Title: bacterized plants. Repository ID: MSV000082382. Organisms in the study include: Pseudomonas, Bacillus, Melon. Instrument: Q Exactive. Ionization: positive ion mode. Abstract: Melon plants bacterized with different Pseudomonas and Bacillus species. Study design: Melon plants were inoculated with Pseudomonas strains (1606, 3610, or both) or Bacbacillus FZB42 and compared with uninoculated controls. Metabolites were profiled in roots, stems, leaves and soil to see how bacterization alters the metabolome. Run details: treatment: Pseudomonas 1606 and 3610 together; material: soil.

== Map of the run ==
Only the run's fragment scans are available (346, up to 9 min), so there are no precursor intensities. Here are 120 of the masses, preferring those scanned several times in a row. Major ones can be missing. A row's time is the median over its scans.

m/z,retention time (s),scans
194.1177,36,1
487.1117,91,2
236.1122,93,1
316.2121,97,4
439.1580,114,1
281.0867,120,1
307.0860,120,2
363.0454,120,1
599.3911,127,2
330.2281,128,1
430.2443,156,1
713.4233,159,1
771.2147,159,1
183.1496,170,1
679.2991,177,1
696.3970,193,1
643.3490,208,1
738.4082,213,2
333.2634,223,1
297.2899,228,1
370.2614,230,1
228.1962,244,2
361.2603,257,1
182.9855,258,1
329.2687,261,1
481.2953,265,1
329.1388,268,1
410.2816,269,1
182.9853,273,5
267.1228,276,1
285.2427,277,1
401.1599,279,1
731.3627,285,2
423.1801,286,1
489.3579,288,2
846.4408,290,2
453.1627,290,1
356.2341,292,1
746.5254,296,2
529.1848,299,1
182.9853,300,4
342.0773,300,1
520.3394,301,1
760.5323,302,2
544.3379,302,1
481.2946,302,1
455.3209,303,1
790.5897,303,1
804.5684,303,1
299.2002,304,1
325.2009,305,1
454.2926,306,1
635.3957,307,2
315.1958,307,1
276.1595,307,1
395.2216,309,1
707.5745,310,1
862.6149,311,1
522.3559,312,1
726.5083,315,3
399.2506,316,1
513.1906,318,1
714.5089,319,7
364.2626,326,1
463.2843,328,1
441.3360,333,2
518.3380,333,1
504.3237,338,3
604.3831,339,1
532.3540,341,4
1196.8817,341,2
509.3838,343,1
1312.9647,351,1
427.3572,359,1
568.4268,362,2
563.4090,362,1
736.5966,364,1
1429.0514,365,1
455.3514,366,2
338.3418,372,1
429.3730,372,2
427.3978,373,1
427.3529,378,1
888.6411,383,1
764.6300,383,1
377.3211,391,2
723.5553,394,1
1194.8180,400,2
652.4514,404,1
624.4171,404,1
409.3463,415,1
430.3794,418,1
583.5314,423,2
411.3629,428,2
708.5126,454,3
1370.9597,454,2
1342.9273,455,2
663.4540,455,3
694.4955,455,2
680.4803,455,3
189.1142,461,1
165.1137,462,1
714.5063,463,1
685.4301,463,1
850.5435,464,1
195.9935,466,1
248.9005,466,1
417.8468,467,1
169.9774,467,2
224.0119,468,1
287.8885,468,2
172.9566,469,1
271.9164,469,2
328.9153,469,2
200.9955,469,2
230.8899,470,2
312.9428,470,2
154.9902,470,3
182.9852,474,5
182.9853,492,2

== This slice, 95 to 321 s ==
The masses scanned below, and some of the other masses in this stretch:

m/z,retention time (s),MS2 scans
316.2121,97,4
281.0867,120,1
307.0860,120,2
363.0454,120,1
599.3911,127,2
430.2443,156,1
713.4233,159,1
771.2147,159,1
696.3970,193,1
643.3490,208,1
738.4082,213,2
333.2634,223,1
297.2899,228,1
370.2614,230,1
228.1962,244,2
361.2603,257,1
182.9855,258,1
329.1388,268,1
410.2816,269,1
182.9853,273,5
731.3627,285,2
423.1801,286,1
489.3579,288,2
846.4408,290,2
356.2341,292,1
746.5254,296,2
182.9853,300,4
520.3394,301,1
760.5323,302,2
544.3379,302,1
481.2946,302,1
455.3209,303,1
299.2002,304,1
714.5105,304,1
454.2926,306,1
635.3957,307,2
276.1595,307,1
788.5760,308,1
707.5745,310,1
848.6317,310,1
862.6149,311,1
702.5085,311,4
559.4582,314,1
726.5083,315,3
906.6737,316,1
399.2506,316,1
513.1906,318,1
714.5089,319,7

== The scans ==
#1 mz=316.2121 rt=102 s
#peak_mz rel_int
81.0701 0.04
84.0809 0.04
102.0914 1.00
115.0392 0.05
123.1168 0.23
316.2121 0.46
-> C16H30NO5+; most likely C16H29NO5 as [M+H]+. No structure assigned. (p = 0.91). Likely class: Fatty Acyls.
Structure candidates for C16H29NO5 [M+H]+, most likely first:
  COC(=O)CCC(=O)OCCN1C(C)(C)CC(O)CC1(C)C (11%)
  CC1(C)CC(OC(=O)CCCC(=O)O)CC(C)(C)N1CCO (in silico) (3%)
  COC(=O)CCC(=O)OC1CC(C)(C)N(CCO)C(C)(C)C1 (in silico) (3%)
  none of these (83%)
Assigned peaks:
  81.0701 = C6H9+
  84.0809 = C5H10N+
  102.0914 = C5H12NO+
  115.0392 = C5H7O3+
  123.1168 = C9H15+ (C7H15NO5 lost)
  316.2121 = C16H30NO5+ precursor

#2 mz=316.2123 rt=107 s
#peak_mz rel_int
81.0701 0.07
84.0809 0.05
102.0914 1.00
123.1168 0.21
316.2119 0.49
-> C16H30NO5+; most likely C16H29NO5 as [M+H]+. No structure assigned. (p = 0.91). Likely class: Fatty Acyls.
Structure candidates for C16H29NO5 [M+H]+, most likely first:
  COC(=O)CCC(=O)OCCN1C(C)(C)CC(O)CC1(C)C (11%)
  CC1(C)CC(OC(=O)CCCC(=O)O)CC(C)(C)N1CCO (in silico) (3%)
  COC(=O)CCC(=O)OC1CC(C)(C)N(CCO)C(C)(C)C1 (in silico) (3%)
  none of these (83%)
Assigned peaks:
  81.0701 = C6H9+
  84.0809 = C5H10N+
  102.0914 = C5H12NO+
  123.1168 = C9H15+ (C7H15NO5 lost)
  316.2119 = C16H30NO5+ precursor

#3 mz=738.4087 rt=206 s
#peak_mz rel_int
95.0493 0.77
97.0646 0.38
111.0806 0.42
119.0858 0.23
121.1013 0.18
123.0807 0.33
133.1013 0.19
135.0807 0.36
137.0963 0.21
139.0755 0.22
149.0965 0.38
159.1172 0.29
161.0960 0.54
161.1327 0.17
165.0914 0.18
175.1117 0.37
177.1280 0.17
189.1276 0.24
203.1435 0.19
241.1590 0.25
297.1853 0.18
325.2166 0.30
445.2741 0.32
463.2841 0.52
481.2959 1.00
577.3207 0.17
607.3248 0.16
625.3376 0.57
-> Tentative: Cucurbitacin B 2-O-beta-D-glucoside (C38H56O13, [M+NH4]+), C1(CO)OC(OC2CC3C(=CCC4C3(C)C(=O)CC3(C)C(C(C)(O)C(=O)C=CC(C)(C)OC(C)=O)C(O)CC43C)C(C)(C)C2=O)C(O)C(O)C1O, or a close isomer. Belongs to Lipids and lipid-like molecules > Steroids and steroid derivatives.
Assigned peaks:
  95.0493 = C6H7O+
  97.0646 = C6H9O+
  111.0806 = C7H11O+
  119.0858 = C9H11+
  121.1013 = C9H13+
  123.0807 = C8H11O+
  133.1013 = C10H13+
  135.0807 = C9H11O+
  137.0963 = C9H13O+
  139.0755 = C8H11O2+
  149.0965 = C10H13O+
  159.1172 = C12H15+
  161.0960 = C11H13O+
  161.1327 = C12H17+
  165.0914 = C10H13O2+
  175.1117 = C12H15O+
  177.1280 = C12H17O+
  189.1276 = C13H17O+
  203.1435 = C14H19O+
  241.1590 = C17H21O+
  297.1853 = C20H25O2+
  325.2166 = C22H29O2+
  481.2959 = C30H41O5+

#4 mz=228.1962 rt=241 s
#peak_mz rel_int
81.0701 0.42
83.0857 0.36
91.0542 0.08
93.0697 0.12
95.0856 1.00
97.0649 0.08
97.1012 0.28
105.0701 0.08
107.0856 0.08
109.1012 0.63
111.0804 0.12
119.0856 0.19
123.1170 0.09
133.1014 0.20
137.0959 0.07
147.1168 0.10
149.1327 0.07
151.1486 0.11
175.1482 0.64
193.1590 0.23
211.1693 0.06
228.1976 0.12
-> Ion formula C13H26NO2+; adduct and structure open. (p = 1.00). Likely class: Fatty Acyls.
Assigned peaks:
  81.0701 = C6H9+ (C7H17NO2 lost)
  83.0857 = C6H11+ (C7H15NO2 lost)
  91.0542 = C7H7+
  93.0697 = C7H9+
  95.0856 = C7H11+ (C6H15NO2 lost)
  97.0649 = C6H9O+ (C7H17NO lost)
  97.1012 = C7H13+ (C6H13NO2 lost)
  105.0701 = C8H9+
  107.0856 = C8H11+
  109.1012 = C8H13+ (C5H13NO2 lost)
  111.0804 = C7H11O+ (C6H15NO lost)
  119.0856 = C9H11+
  123.1170 = C9H15+ (C4H11NO2 lost)
  133.1014 = C10H13+
  147.1168 = C11H15+
  149.1327 = C11H17+
  151.1486 = C11H19+ (C2H7NO2 lost)
  175.1482 = C13H19+ (2 H2O + NH3 lost)
  193.1590 = C13H21O+ (H2O + NH3 lost)
  211.1693 = C13H23O2+ (NH3 lost)
  228.1976 = C13H26NO2+ precursor

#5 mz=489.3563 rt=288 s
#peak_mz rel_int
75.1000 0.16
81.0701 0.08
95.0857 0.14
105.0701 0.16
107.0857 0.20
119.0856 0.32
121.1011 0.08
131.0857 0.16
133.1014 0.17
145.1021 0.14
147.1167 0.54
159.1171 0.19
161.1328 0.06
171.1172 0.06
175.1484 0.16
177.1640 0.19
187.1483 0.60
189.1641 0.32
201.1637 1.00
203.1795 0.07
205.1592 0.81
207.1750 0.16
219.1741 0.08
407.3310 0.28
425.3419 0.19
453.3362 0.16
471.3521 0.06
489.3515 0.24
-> C30H48O5, [M+H]+: euscaphic acid or an isomer (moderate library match). C12C3=CCC4C5(C)CC(O)C(O)C(C)(C)C5CCC4(C)C3(C)CCC1(C(=O)O)CCC(C)C2(C)O Could also be arjunic acid (CC1(C)CCC2(C(=O)O)CCC3(C)C(=CCC4C5(C)CC(O)C(O)C(C)(C)C5CCC43C)C2C1O).
Assigned peaks:
  105.0701 = C8H9+
  107.0857 = C8H11+
  119.0856 = C9H11+
  121.1011 = C9H13+
  131.0857 = C10H11+
  133.1014 = C10H13+
  145.1021 = C11H13+
  147.1167 = C11H15+
  159.1171 = C12H15+
  161.1328 = C12H17+
  175.1484 = C13H19+
  177.1640 = C13H21+
  187.1483 = C14H19+
  189.1641 = C14H21+
  201.1637 = C15H21+
  205.1592 = C14H21O+
  207.1750 = C14H23O+
  219.1741 = C15H23O+
  407.3310 = C29H43O+
  425.3419 = C29H45O2+ (CH2O2 + H2O lost)

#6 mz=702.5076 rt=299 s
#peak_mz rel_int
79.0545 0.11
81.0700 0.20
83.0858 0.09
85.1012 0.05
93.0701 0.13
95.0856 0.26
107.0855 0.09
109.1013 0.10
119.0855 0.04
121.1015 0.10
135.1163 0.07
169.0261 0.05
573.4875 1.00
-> Ion formula C38H73NO8P+; adduct and structure open. (p = 0.99). Likely class: Glycerophospholipids.
Assigned peaks:
  79.0545 = C6H7+
  81.0700 = C6H9+
  83.0858 = C6H11+
  85.1012 = C6H13+
  93.0701 = C7H9+
  95.0856 = C7H11+
  107.0855 = C8H11+
  109.1013 = C8H13+
  119.0855 = C9H11+
  121.1015 = C9H13+
  135.1163 = C10H15+
  169.0261 = C4H10O5P+
  573.4875 = C37H65O4+

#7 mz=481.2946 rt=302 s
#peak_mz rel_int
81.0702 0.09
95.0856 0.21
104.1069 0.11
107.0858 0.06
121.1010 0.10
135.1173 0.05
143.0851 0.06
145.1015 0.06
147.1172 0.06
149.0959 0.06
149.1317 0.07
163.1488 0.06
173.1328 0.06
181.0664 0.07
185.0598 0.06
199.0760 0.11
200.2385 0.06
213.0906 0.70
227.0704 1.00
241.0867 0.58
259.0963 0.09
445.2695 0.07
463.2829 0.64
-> Ion formula C30H41O5+; adduct and structure open. (p = 0.99).
Assigned peaks:
  81.0702 = C6H9+
  95.0856 = C7H11+
  107.0858 = C8H11+
  121.1010 = C9H13+
  135.1173 = C10H15+
  143.0851 = C11H11+
  145.1015 = C11H13+
  147.1172 = C11H15+
  149.0959 = C10H13O+
  149.1317 = C11H17+
  163.1488 = C12H19+
  173.1328 = C13H17+
  185.0598 = C12H9O2+
  199.0760 = C13H11O2+
  213.0906 = C14H13O2+
  227.0704 = C14H11O3+
  241.0867 = C15H13O3+
  259.0963 = C15H15O4+
  463.2829 = C30H39O4+ (H2O lost)

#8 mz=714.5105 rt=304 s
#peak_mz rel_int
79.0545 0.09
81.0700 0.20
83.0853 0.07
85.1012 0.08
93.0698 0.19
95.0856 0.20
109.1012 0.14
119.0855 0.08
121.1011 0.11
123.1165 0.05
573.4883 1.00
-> Level 3: PE 34:3 | C39H72NO8P | [M+H]+. Sum composition; the individual chains are not resolved.
Assigned peaks:
  79.0545 = C6H7+
  81.0700 = C6H9+
  83.0853 = C6H11+
  85.1012 = C6H13+
  93.0698 = C7H9+
  95.0856 = C7H11+
  109.1012 = C8H13+
  119.0855 = C9H11+
  121.1011 = C9H13+
  123.1165 = C9H15+
  573.4883 = C37H65O4+ (C2H8NO4P lost)

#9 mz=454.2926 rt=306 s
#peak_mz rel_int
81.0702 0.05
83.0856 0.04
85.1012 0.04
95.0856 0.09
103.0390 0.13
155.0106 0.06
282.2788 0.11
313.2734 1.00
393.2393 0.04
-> Level 3: LPE 16:0 | C21H44NO7P | [M+H]+.
Assigned peaks:
  81.0702 = C6H9+
  83.0856 = C6H11+
  85.1012 = C6H13+
  95.0856 = C7H11+
  103.0390 = C4H7O3+
  155.0106 = C3H8O5P+
  282.2788 = C18H36NO+ (C3H9O6P lost)
  313.2734 = C19H37O3+ (C2H8NO4P lost)
  393.2393 = C19H38O6P+ (C2H7NO lost)

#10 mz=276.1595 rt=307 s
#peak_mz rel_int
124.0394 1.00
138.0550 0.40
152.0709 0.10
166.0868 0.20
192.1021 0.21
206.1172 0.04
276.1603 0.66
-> Ion formula C16H22NO3+; adduct and structure open. (p = 0.99).
Assigned peaks:
  124.0394 = C6H6NO2+ (C10H16O lost)
  138.0550 = C7H8NO2+ (C9H14O lost)
  152.0709 = C8H10NO2+ (C8H12O lost)
  166.0868 = C9H12NO2+ (C7H10O lost)
  192.1021 = C11H14NO2+ (C5H8O lost)
  206.1172 = C12H16NO2+ (C4H6O lost)
  276.1603 = C16H22NO3+ precursor

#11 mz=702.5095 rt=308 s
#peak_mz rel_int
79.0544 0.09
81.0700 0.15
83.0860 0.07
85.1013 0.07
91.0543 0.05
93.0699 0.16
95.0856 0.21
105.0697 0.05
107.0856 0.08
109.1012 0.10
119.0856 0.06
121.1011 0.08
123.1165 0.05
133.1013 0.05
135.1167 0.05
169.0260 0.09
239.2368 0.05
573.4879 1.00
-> Ion formula C38H73NO8P+; adduct and structure open. (p = 0.99). Likely class: Glycerophospholipids.
Assigned peaks:
  79.0544 = C6H7+
  81.0700 = C6H9+
  83.0860 = C6H11+
  85.1013 = C6H13+
  91.0543 = C7H7+
  93.0699 = C7H9+
  95.0856 = C7H11+
  105.0697 = C8H9+
  107.0856 = C8H11+
  109.1012 = C8H13+
  119.0856 = C9H11+
  121.1011 = C9H13+
  123.1165 = C9H15+
  133.1013 = C10H13+
  135.1167 = C10H15+
  169.0260 = C4H10O5P+
  239.2368 = C16H31O+
  573.4879 = C37H65O4+

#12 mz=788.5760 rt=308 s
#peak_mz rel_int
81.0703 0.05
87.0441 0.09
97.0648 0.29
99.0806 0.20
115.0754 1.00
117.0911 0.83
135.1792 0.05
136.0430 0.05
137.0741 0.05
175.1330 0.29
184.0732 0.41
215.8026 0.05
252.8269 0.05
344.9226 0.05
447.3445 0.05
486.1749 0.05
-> By mass alone: 99.0806 C6H11O+, 87.0441 C4H7O2+.

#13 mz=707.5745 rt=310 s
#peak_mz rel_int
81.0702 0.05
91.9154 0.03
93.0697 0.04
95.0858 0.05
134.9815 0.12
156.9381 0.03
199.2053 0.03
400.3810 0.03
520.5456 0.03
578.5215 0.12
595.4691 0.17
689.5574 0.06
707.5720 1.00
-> By mass alone: 95.0858 C7H11+, 93.0697 C7H9+, 81.0702 C6H9+.

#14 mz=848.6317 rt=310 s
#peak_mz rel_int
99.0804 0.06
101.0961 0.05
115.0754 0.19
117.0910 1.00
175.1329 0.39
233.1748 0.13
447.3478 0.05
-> Likely CC(O)COC(C)COC(C)COC(C)COC(C)COC(C)COC(C)COC(C)COC(C)COC(C)COC(C)COC(C)COC(C)COC(C)CO (C42H86O15, [M+NH4]+). (p = 0.78).
Structure candidates for C42H86O15 [M+NH4]+, most likely first:
  CC(O)COC(C)COC(C)COC(C)COC(C)COC(C)COC(C)COC(C)COC(C)COC(C)COC(C)COC(C)COC(C)COC(C)CO (78%)
  none of these (22%)
Assigned peaks:
  99.0804 = C6H11O+
  101.0961 = C6H13O+
  115.0754 = C6H11O2+
  117.0910 = C6H13O2+
  175.1329 = C9H19O3+
  233.1748 = C12H25O4+
  447.3478 = C28H47O4+

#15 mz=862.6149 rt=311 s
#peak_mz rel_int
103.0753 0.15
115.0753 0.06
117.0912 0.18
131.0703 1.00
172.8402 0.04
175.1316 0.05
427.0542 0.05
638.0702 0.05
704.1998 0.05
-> Tentative composition C42H88NO16+. (p = 0.57).
Structure candidates for C42H84O16 [M+NH4]+, most likely first:
  CC(O)COC(C)COC(C)COC(C)COC(C)COC(C)COC(C)COC(C)COC(C)COC(C)COC(C)COC(C)COC(C)COC(C)C(=O)O (in silico) (8%)
  CC(O)COC(C)COC(C)COC(C)COC(C)COC(C)COC(C)COC(C)COC(C)COC(C)COC(C)COC(C)COC(C)COCCC(=O)O (5%)
  none of these (87%)
Assigned peaks:
  103.0753 = C5H11O2+
  115.0753 = C6H11O2+
  117.0912 = C6H13O2+
  131.0703 = C6H11O3+

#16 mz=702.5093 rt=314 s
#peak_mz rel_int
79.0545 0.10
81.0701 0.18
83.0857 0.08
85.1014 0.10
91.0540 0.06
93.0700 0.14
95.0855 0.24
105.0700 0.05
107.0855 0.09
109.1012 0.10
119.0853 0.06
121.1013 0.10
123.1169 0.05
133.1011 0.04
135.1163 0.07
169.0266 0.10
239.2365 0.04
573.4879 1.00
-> Ion formula C38H73NO8P+; adduct and structure open. (p = 0.99).
Assigned peaks:
  79.0545 = C6H7+
  81.0701 = C6H9+
  83.0857 = C6H11+
  85.1014 = C6H13+
  91.0540 = C7H7+
  93.0700 = C7H9+
  95.0855 = C7H11+
  105.0700 = C8H9+
  107.0855 = C8H11+
  109.1012 = C8H13+
  119.0853 = C9H11+
  121.1013 = C9H13+
  123.1169 = C9H15+
  133.1011 = C10H13+
  135.1163 = C10H15+
  169.0266 = C4H10O5P+
  239.2365 = C16H31O+
  573.4879 = C37H65O4+

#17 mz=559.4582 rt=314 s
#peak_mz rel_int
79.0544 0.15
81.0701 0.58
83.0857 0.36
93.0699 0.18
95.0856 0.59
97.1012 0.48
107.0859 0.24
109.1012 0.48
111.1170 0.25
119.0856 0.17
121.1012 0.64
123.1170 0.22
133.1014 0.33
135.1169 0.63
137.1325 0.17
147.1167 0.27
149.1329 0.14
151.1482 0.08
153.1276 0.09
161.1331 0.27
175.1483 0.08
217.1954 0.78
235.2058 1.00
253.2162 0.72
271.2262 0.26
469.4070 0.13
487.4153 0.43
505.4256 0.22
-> C32H63O7+; most likely C32H62O7 as [M+H]+. No structure assigned. (p = 0.94).
Structure candidates for C32H62O7 [M+H]+, most likely first:
  O=C(O)CCCCCCCCC(O)CCCCCCOC(=O)CCCCCCCCC(O)CCCCCCO (17%)
  O=C(O)CCCCCCCCC(CCCCCCO)OC(=O)CCCCCCCCC(O)CCCCCCO (6%)
  none of these (77%)
Assigned peaks:
  79.0544 = C6H7+
  81.0701 = C6H9+
  83.0857 = C6H11+
  93.0699 = C7H9+
  95.0856 = C7H11+
  97.1012 = C7H13+
  107.0859 = C8H11+
  109.1012 = C8H13+
  111.1170 = C8H15+
  119.0856 = C9H11+
  121.1012 = C9H13+
  123.1170 = C9H15+
  133.1014 = C10H13+
  135.1169 = C10H15+
  137.1325 = C10H17+
  147.1167 = C11H15+
  149.1329 = C11H17+
  151.1482 = C11H19+
  153.1276 = C10H17O+
  161.1331 = C12H17+
  175.1483 = C13H19+
  217.1954 = C16H25+
  235.2058 = C16H27O+
  253.2162 = C16H29O2+
  271.2262 = C16H31O3+
  469.4070 = C32H53O2+
  487.4153 = C32H55O3+
  505.4256 = C32H57O4+ (3 H2O lost)

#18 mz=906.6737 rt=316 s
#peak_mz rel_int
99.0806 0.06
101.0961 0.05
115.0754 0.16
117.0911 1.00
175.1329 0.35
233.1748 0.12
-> Likely CC(O)COC(C)COC(C)COC(C)COC(C)COC(C)COC(C)COC(C)COC(C)COC(C)COC(C)COC(C)COC(C)COC(C)COC(C)CO (C45H92O16, [M+NH4]+). (p = 0.77). Likely class: Organooxygen compounds.
Structure candidates for C45H92O16 [M+NH4]+, most likely first:
  CC(O)COC(C)COC(C)COC(C)COC(C)COC(C)COC(C)COC(C)COC(C)COC(C)COC(C)COC(C)COC(C)COC(C)COC(C)CO (77%)
  none of these (23%)
Assigned peaks:
  99.0806 = C6H11O+
  101.0961 = C6H13O+
  115.0754 = C6H11O2+
  117.0911 = C6H13O2+
  175.1329 = C9H19O3+
  233.1748 = C12H25O4+

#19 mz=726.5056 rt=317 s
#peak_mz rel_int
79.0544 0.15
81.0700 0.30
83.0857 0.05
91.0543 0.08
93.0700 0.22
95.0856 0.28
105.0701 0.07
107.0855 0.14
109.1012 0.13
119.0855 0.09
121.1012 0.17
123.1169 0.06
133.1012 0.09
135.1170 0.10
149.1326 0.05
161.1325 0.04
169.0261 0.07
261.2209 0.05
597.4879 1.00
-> Tentatively CCC=CCC=CCC=CCCCCCCCC(=O)OC(COC(=O)CCCCCCCC=CCC=CCCCCC)COP(=O)(O)OC or a related isomer (C40H69O8P, [M+NH4]+). (p = 0.66). Likely class: Glycerophospholipids.
Assigned peaks:
  79.0544 = C6H7+
  81.0700 = C6H9+
  83.0857 = C6H11+
  91.0543 = C7H7+
  93.0700 = C7H9+
  95.0856 = C7H11+
  105.0701 = C8H9+
  107.0855 = C8H11+
  109.1012 = C8H13+
  119.0855 = C9H11+
  121.1012 = C9H13+
  123.1169 = C9H15+
  133.1012 = C10H13+
  135.1170 = C10H15+
  149.1326 = C11H17+
  161.1325 = C12H17+
  169.0261 = C4H10O5P+
  261.2209 = C18H29O+

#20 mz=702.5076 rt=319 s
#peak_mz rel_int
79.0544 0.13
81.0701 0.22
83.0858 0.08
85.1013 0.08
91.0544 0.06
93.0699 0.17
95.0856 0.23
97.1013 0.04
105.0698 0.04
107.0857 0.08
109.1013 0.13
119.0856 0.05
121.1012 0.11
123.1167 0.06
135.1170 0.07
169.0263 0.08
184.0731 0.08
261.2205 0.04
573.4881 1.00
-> Ion formula C38H73NO8P+; adduct and structure open. (p = 0.99). Likely class: Glycerophospholipids.
Assigned peaks:
  79.0544 = C6H7+
  81.0701 = C6H9+
  83.0858 = C6H11+
  85.1013 = C6H13+
  91.0544 = C7H7+
  93.0699 = C7H9+
  95.0856 = C7H11+
  97.1013 = C7H13+
  105.0698 = C8H9+
  107.0857 = C8H11+
  109.1013 = C8H13+
  119.0856 = C9H11+
  121.1012 = C9H13+
  123.1167 = C9H15+
  135.1170 = C10H15+
  169.0263 = C4H10O5P+
  184.0731 = C5H15NO4P+
  261.2205 = C18H29O+
  573.4881 = C37H65O4+

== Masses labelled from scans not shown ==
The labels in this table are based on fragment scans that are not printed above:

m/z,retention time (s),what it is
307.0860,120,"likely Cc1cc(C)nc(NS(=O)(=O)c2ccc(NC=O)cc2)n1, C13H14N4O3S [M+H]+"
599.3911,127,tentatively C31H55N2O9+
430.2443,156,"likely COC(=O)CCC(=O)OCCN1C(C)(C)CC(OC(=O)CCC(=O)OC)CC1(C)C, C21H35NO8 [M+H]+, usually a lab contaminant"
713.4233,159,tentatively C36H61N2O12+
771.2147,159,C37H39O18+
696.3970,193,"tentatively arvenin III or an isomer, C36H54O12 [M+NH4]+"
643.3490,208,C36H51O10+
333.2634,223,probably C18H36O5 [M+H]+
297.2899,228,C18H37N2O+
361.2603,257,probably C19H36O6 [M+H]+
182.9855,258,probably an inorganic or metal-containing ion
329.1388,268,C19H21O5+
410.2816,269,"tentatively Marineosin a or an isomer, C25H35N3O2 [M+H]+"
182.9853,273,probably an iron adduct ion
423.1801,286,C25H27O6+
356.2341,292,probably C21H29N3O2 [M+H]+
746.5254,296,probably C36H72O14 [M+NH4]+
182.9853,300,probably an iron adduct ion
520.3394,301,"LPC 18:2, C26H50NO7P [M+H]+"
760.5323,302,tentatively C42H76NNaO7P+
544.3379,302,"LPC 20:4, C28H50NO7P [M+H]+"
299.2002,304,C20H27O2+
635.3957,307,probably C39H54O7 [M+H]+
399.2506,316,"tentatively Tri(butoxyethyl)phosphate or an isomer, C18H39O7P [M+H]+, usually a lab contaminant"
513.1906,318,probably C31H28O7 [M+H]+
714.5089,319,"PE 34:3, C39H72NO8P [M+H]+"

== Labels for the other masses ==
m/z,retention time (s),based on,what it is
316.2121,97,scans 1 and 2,probably C16H29NO5 [M+H]+
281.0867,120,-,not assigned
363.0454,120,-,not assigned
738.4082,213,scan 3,"tentatively Cucurbitacin B 2-O-beta-D-glucoside or an isomer, C38H56O13 [M+NH4]+"
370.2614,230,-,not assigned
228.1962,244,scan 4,C13H26NO2+
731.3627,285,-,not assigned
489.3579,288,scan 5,"tentatively euscaphic acid or an isomer, C30H48O5 [M+H]+"
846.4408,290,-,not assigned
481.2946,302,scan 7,C30H41O5+
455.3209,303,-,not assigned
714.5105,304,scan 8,"PE 34:3, C39H72NO8P [M+H]+"
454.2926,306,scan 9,"LPE 16:0, C21H44NO7P [M+H]+"
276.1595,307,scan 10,C16H22NO3+
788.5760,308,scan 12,not assigned
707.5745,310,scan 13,not assigned
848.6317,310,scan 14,"likely CC(O)COC(C)COC(C)COC(C)COC(C)COC(C)COC(C)COC(C)COC(C)COC(C)COC(C)COC(C)COC(C)COC(C)CO, C42H86O15 [M+NH4]+, usually a lab contaminant"
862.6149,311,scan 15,tentatively C42H88NO16+
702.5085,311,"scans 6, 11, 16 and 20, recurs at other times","C38H73NO8P+ (perhaps background, or a peak's tail)"
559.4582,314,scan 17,probably C32H62O7 [M+H]+
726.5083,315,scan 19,"tentatively CCC=CCC=CCC=CCCCCCCCC(=O)OC(COC(=O)CCCCCCCC=CCC=CCCCCC)COP(=O)(O)OC or an isomer, C40H69O8P [M+NH4]+"
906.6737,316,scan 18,"likely CC(O)COC(C)COC(C)COC(C)COC(C)COC(C)COC(C)COC(C)COC(C)COC(C)COC(C)COC(C)COC(C)COC(C)COC(C)CO, C45H92O16 [M+NH4]+, usually a lab contaminant"